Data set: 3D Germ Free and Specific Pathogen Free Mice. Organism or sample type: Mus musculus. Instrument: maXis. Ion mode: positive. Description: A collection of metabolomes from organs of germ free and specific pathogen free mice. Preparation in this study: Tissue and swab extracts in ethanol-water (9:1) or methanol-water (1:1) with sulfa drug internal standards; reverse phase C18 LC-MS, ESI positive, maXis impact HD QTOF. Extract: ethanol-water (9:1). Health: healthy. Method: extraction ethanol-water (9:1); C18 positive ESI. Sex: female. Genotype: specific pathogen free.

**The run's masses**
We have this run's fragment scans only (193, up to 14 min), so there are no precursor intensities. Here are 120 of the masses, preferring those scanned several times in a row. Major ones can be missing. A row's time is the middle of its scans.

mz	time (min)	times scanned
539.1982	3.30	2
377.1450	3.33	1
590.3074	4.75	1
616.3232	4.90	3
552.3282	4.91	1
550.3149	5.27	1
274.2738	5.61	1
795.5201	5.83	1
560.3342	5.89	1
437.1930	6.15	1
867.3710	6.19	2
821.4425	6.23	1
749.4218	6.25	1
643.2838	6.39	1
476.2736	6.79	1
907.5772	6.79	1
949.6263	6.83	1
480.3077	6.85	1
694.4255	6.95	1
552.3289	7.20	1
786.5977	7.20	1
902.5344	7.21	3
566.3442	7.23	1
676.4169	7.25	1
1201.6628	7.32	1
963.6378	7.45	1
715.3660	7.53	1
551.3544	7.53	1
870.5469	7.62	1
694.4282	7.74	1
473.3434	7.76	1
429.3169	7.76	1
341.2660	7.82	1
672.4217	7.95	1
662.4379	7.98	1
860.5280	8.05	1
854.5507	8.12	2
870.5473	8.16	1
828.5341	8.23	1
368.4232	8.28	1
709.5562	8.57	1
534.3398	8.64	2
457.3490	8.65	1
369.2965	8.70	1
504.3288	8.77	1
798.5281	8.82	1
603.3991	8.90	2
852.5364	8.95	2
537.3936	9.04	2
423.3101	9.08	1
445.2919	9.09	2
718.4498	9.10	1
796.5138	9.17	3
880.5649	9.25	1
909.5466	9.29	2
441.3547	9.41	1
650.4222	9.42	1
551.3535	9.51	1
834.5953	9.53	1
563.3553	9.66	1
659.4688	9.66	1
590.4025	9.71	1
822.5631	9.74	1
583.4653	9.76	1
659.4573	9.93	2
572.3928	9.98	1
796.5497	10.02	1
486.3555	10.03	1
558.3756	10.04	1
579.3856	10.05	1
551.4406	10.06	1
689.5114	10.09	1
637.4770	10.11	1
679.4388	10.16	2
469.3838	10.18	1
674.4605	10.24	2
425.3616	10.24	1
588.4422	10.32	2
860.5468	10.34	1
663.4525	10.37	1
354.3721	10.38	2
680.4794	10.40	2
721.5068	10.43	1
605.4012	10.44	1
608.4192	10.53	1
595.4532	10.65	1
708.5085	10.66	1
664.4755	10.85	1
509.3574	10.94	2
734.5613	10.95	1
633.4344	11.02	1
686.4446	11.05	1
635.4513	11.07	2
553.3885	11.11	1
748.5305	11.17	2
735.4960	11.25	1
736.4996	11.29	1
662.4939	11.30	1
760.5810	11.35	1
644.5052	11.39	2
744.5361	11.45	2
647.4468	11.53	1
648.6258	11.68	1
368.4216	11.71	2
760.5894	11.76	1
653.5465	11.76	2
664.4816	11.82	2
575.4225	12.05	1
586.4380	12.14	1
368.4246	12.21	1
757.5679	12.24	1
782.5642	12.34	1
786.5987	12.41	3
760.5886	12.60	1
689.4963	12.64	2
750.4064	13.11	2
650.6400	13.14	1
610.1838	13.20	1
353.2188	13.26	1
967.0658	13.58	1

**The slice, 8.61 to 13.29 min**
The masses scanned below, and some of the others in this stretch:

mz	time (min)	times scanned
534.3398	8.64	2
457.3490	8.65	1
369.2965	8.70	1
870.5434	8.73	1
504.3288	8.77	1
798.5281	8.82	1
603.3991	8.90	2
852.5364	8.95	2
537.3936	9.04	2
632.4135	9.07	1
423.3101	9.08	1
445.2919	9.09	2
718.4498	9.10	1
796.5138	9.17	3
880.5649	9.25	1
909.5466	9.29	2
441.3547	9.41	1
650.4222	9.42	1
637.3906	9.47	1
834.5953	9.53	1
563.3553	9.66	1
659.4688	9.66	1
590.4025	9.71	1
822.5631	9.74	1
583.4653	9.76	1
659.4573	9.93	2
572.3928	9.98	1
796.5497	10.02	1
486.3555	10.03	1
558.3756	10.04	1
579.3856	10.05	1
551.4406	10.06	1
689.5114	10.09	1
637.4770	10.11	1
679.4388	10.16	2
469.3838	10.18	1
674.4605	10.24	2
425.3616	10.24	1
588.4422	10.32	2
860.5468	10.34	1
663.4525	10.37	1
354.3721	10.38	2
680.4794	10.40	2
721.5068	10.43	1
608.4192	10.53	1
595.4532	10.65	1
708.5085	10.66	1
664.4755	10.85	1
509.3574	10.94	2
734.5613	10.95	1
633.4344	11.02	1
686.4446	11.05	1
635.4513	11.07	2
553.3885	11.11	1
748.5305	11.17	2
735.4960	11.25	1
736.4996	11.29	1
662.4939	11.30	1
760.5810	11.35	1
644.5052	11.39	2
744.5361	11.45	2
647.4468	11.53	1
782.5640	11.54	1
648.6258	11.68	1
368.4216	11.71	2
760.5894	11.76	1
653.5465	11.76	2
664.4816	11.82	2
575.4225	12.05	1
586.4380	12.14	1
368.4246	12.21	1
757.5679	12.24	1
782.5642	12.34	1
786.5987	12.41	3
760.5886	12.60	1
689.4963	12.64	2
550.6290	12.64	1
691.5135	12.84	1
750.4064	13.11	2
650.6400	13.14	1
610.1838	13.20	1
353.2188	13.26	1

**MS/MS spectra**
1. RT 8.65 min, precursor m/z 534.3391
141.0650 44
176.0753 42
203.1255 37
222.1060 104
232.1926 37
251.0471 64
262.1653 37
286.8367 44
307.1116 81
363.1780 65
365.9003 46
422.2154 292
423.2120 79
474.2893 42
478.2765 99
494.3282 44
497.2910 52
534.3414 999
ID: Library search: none. No confident formula. Mass differences fit C4H8 to 478.2765. Fragments with one fitting formula: 141.0650 C6H9N2O2+.

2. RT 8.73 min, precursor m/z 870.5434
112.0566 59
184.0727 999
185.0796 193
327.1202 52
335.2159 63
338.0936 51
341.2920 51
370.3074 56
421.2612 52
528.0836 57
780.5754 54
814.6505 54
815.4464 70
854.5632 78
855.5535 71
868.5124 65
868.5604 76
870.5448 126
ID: Likely formula C46H80NO12P ([M+H]+, ion C46H81NO12P+). A better scan would help confirm this.
Peaks:
870.5448: precursor
338.0936: C19H17NO3P+
327.1202: C12H24O8P+

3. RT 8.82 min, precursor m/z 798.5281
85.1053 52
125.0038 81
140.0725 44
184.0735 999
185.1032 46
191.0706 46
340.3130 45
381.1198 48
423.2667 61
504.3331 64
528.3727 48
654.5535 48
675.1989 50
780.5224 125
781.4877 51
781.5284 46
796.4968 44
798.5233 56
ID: Composition C43H77NO10P+; not identified further. Class: Glycerophospholipids.
Peaks:
798.5233: precursor
504.3331: C29H46NO6+
191.0706: C11H11O3+

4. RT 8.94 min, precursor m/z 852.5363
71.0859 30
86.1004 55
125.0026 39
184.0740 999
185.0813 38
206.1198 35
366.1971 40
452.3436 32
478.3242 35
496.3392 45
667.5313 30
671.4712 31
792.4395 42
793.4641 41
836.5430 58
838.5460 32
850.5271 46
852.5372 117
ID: Likely formula C46H78NO11P ([M+H]+, ion C46H79NO11P+). Class: Glycerophospholipids.
Peaks:
852.5372: precursor
793.4641: C43H70O11P+ (loss of C3H9N)

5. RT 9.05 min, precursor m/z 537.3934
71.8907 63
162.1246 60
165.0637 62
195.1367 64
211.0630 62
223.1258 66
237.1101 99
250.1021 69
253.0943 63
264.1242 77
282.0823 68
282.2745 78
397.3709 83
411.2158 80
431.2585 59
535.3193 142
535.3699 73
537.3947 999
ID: Tentative composition C35H53O4+. A better scan would help confirm this.

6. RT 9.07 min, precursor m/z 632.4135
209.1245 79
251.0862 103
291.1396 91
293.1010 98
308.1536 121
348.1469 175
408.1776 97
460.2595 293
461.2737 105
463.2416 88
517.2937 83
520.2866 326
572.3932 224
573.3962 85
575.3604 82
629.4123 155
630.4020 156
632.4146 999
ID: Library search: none. No confident formula. Mass differences fit C2H4O2 to 572.3932.

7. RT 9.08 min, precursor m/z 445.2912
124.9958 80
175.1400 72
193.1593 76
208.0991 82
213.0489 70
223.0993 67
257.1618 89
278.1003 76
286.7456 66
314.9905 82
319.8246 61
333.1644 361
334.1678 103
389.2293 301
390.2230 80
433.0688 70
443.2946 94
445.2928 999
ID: Tentative composition C25H42NaO5+. This ion alone may not settle the call.

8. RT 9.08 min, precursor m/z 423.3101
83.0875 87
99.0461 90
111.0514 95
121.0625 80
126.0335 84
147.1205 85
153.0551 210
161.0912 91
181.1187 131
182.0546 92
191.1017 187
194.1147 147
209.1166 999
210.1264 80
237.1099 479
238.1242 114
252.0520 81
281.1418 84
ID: Tentative composition C25H43O5+.
Peaks:
209.1166: C12H17O3+
153.0551: C8H9O3+

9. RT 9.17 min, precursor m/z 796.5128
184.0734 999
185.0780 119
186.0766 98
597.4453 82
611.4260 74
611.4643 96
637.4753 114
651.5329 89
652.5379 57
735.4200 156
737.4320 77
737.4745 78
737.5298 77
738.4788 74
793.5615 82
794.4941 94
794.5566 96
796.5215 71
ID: Tentative composition C43H75NO10P+. Class: Glycerophospholipids.
Peaks:
796.5215: precursor
737.4745: C41H70O9P+ (loss of C2H5NO)
637.4753: C41H66O3P+
611.4260: C31H64O9P+

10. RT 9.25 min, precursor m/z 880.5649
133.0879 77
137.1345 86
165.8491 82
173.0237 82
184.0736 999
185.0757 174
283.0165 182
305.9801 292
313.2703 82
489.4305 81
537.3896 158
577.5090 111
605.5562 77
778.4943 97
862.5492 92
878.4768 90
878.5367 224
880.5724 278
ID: Tentative composition C46H84NNaO11P+. This ion alone may not settle the call.

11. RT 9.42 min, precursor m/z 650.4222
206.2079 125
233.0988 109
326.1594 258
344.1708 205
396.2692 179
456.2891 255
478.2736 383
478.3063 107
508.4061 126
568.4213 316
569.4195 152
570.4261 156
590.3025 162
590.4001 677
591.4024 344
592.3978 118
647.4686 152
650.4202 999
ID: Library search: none. No confident formula. Mass differences fit C2H4O2 to 590.4001.

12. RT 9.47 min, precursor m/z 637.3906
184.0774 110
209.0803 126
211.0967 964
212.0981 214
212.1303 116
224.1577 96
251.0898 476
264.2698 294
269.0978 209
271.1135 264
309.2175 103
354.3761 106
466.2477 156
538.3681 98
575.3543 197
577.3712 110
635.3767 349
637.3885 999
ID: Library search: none. No confident formula. Mass differences fit C2H4O2 to 577.3712.

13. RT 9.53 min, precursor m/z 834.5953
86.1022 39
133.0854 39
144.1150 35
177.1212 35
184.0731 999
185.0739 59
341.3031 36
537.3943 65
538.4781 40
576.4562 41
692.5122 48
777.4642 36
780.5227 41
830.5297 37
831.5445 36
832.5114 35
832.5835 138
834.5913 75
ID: Level 3: PC 40:6 | C48H84NO8P | [M+H]+.
Peaks:
834.5913: precursor
576.4562: C35H63NO3P+

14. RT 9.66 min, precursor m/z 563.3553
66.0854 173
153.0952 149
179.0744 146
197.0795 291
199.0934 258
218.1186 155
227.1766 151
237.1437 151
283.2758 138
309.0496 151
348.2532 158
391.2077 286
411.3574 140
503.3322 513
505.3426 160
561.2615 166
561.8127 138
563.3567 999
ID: Tentative composition C30H52NaO8+. A better scan would help confirm this.

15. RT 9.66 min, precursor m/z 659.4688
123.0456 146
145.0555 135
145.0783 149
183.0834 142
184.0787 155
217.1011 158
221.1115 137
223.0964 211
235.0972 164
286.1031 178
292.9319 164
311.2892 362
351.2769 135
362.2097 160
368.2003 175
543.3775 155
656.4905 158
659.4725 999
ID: Tentative composition C34H68NaO10+. This ion alone may not settle the call.

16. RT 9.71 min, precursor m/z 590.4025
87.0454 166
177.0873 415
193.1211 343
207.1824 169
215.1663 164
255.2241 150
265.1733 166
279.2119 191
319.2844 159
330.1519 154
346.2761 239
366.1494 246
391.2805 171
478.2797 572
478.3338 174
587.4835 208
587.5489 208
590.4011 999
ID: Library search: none. No confident formula.

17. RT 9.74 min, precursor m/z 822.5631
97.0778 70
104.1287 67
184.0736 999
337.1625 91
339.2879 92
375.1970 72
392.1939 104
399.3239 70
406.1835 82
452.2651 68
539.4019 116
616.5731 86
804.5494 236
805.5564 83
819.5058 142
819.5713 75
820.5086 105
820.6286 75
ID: Likely formula C46H80NO9P ([M+H]+, ion C46H81NO9P+). Class: Glycerophospholipids.
Peaks:
804.5494: C46H79NO8P+ (loss of H2O)
399.3239: C27H43O2+
375.1970: C25H27O3+
339.2879: C21H39O3+
337.1625: C18H25O6+

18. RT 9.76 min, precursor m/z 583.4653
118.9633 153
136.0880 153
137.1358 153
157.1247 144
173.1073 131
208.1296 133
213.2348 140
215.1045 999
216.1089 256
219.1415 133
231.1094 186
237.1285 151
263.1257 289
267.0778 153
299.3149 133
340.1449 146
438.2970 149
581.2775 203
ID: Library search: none. No confident formula. Fragments with one fitting formula: 173.1073 C11H13N2+.

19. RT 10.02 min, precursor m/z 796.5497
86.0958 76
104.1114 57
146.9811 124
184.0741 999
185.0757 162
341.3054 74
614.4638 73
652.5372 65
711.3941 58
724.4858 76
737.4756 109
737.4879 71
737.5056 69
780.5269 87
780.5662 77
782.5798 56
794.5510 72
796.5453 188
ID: Likely formula C44H78NO9P ([M+H]+, ion C44H79NO9P+). Class: Glycerophospholipids.
Peaks:
796.5453: precursor
737.4756: C41H70O9P+ (loss of C3H9N)
341.3054: C21H41O3+
86.0958: C5H12N+

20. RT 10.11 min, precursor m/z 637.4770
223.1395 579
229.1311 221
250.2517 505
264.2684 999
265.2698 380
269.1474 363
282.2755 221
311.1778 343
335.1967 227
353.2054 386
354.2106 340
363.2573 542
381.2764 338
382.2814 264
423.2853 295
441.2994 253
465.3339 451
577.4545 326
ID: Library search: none. No confident formula. Mass differences fit C2H4O2 to 577.4545.

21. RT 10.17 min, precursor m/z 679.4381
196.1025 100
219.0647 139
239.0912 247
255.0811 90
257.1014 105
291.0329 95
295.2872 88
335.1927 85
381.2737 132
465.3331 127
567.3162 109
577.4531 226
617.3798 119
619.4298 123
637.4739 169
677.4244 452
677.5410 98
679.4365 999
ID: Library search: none. No confident formula.

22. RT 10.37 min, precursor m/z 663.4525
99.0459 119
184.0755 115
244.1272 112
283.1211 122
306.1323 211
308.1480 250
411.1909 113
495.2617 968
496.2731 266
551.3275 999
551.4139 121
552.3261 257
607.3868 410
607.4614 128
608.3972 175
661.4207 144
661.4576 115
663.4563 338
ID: Tentatively Tris(2,4-di-tert-butylphenyl)phosphate, CC(C)(C)c1ccc(OP(=O)(Oc2ccc(C(C)(C)C)cc2C(C)(C)C)Oc2ccc(C(C)(C)C)cc2C(C)(C)C)c(C(C)(C)C)c1 or a related isomer (C42H63O4P, [M+H]+).

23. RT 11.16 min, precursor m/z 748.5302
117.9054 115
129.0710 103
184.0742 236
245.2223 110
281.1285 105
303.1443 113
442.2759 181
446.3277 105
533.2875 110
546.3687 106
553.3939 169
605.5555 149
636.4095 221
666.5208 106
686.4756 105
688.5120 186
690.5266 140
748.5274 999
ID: The ion is best explained as C43H75NO7P+.
Peaks:
748.5274: precursor
666.5208: C39H73NO5P+ (loss of C4H2O2)
605.5555: C42H71NO+•
546.3687: C32H53NO4P+
533.2875: C29H44NO6P+•
446.3277: C27H44NO4+
281.1285: C15H22O3P+

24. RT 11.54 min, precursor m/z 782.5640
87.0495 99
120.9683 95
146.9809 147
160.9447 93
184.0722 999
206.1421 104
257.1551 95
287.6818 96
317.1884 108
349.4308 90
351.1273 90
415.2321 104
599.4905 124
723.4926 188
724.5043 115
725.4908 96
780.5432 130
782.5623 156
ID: A weak lead: PC 36:4, C44H80NO8P, [M+H]+.
Peaks:
782.5623: precursor
724.5043: C41H73O8P+•
723.4926: C41H72O8P+ (loss of C3H9N)
257.1551: C17H21O2+
120.9683: C2H2O4P+

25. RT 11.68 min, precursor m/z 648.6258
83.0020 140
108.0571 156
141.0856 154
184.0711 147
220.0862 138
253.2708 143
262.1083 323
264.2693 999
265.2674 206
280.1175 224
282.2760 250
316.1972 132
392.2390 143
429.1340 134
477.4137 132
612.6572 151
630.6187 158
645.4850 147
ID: A weak lead: Cer 42:1;O3, C42H83NO4, [M+H-H2O]+. Much of the strong signal is not assigned to this ion.

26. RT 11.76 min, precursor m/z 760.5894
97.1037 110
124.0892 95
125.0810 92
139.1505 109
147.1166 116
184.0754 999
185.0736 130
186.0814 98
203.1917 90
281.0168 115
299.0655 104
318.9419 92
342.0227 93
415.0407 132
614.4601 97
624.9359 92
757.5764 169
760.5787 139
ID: Tentative composition C42H83NO8P+. A better scan would help confirm this.
Peaks:
760.5787: precursor
147.1166: C11H15+

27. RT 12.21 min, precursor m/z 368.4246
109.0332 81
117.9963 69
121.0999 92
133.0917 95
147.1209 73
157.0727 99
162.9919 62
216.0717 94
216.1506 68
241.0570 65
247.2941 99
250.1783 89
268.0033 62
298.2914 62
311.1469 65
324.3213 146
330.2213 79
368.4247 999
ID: Tentative composition C25H54N+.

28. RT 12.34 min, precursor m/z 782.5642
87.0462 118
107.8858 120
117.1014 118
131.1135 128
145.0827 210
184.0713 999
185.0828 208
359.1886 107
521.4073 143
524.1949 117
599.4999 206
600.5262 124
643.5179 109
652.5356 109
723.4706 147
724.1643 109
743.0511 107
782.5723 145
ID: Tentative composition C44H81NO8P+. A better scan would help confirm this.

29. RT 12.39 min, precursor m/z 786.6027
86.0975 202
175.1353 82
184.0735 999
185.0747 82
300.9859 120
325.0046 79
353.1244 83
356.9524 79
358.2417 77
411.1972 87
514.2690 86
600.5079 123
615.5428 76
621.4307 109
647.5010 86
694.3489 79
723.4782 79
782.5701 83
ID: PC 36:2, C44H84NO8P, [M+H]+; phosphatidylcholine by its class-specific fragments.
Peaks:
647.5010: C36H72O7P+
600.5079: C35H71NO4P+

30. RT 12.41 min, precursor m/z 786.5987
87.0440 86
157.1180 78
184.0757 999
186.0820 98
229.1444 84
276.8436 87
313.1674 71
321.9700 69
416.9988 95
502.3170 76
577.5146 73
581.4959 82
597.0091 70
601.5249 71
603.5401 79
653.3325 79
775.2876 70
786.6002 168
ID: Composition C44H85NO8P+; not identified further. Class: Glycerophospholipids.
Peaks:
786.6002: precursor
229.1444: C12H21O4+
87.0440: C4H7O2+

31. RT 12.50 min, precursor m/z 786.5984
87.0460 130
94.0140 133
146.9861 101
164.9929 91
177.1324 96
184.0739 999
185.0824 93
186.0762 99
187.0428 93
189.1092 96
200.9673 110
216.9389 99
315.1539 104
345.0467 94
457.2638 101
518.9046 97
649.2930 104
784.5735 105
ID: Tentative composition C44H85NO8P+. Class: Glycerophospholipids.
Peaks:
94.0140: CH4NO4+

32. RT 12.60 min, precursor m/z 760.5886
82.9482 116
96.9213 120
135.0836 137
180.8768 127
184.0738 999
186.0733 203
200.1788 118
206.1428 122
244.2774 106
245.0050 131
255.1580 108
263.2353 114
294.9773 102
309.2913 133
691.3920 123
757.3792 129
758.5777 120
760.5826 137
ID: phosphatidylcholine; PC 34:1; C42H82NO8P; [M+H]+.
Peaks:
760.5826: precursor
263.2353: C18H31O+
255.1580: C14H23O4+

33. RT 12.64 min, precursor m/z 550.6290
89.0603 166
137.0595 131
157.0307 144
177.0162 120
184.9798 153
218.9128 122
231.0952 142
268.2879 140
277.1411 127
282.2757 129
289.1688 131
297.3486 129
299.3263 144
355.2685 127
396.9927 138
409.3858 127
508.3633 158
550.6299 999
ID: Tentative composition C38H80N+. A better scan would help confirm this. Much of the strong signal is not assigned to this ion.

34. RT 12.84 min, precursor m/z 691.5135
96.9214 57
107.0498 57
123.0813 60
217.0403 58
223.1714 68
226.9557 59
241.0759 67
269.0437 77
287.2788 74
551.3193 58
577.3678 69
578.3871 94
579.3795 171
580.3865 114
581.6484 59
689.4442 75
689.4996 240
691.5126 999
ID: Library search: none. No confident formula. Fragments with one fitting formula: 123.0813 C8H11O+, 107.0498 C7H7O+.

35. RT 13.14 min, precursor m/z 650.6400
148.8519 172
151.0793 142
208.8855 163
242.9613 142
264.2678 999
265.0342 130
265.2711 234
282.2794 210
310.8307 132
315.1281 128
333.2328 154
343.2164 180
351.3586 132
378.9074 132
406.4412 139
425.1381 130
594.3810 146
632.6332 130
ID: [M+H]+ of Cer 18:1;O2/24:0, C42H83NO3 (rule-based lipid annotation).
Peaks:
632.6332: C42H82NO2+ (loss of H2O)
406.4412: C28H56N+
282.2794: C18H36NO+
264.2678: C18H34N+

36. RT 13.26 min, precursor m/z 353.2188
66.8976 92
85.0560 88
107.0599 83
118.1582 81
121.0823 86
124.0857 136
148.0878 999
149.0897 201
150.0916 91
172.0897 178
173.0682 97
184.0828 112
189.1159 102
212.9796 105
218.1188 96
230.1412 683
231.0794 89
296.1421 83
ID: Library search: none. No confident formula. Fragments with one fitting formula: 107.0599 C6H7N2+.

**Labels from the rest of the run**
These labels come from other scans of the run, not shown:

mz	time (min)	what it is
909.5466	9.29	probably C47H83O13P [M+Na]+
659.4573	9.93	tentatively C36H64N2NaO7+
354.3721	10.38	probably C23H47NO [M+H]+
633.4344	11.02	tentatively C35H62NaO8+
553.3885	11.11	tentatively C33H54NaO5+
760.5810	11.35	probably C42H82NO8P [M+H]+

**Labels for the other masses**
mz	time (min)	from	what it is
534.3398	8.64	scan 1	unlabelled
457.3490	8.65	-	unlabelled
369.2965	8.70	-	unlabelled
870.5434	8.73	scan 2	probably C46H80NO12P [M+H]+
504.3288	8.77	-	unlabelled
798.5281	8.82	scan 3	C43H77NO10P+
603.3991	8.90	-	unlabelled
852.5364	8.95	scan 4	probably C46H78NO11P [M+H]+
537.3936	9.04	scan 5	tentatively C35H53O4+
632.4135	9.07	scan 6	unlabelled
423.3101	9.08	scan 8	tentatively C25H43O5+
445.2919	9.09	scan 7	tentatively C25H42NaO5+
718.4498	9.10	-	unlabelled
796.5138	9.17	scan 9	tentatively C43H75NO10P+
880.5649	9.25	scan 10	tentatively C46H84NNaO11P+
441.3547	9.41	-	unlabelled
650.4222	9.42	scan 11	unlabelled
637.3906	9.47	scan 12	unlabelled
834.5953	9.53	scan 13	PC 40:6, C48H84NO8P [M+H]+
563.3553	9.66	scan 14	tentatively C30H52NaO8+
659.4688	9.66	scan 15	tentatively C34H68NaO10+
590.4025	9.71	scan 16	unlabelled
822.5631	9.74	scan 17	probably C46H80NO9P [M+H]+
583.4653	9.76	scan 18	unlabelled
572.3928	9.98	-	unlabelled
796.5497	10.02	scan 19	probably C44H78NO9P [M+H]+
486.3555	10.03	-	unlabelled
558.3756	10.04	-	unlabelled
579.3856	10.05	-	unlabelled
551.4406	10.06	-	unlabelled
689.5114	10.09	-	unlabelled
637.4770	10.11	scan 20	unlabelled
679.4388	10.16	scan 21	unlabelled
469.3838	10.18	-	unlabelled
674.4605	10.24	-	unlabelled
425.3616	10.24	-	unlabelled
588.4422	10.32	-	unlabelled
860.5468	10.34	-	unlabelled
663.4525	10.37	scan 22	tentatively Tris(2,4-di-tert-butylphenyl)phosphate or an isomer, C42H63O4P [M+H]+, usually a lab contaminant
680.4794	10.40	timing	probably [M+NH4]+ of the molecule that gives 663.4525 (tentatively Tris(2,4-di-tert-butylphenyl)phosphate or an isomer), usually a lab contaminant
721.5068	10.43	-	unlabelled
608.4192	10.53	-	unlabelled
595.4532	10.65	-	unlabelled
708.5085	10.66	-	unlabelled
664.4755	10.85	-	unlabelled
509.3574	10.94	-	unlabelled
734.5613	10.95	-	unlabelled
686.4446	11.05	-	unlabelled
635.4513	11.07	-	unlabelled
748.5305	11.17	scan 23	C43H75NO7P+
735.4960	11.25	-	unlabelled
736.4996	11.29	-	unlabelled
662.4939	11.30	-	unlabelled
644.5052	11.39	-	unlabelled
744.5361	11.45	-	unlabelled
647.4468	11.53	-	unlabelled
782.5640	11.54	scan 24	tentatively PC 36:4, C44H80NO8P [M+H]+
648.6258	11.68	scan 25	tentatively Cer 42:1;O3, C42H83NO4 [M+H-H2O]+ (the spectrum may be mixed)
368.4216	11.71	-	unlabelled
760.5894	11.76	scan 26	tentatively C42H83NO8P+
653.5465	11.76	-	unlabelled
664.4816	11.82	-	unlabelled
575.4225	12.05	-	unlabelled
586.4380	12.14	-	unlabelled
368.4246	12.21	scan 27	tentatively C25H54N+
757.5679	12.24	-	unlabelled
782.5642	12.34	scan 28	tentatively C44H81NO8P+
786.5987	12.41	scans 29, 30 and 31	PC 36:2, C44H84NO8P [M+H]+
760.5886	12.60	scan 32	PC 34:1, C42H82NO8P [M+H]+
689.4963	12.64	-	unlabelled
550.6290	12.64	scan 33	tentatively C38H80N+ (the spectrum may be mixed)
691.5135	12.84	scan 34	unlabelled
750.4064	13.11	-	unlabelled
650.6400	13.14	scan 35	Cer 18:1;O2/24:0, C42H83NO3 [M+H]+
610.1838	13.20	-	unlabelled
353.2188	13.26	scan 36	unlabelled

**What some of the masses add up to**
- At 10.37 min, 2 masses probably come from one molecule, tentatively Tris(2,4-di-tert-butylphenyl)phosphate or an isomer (C42H63O4P), usually a lab contaminant: 663.4525 [M+H]+ and 680.4794 [M+NH4]+.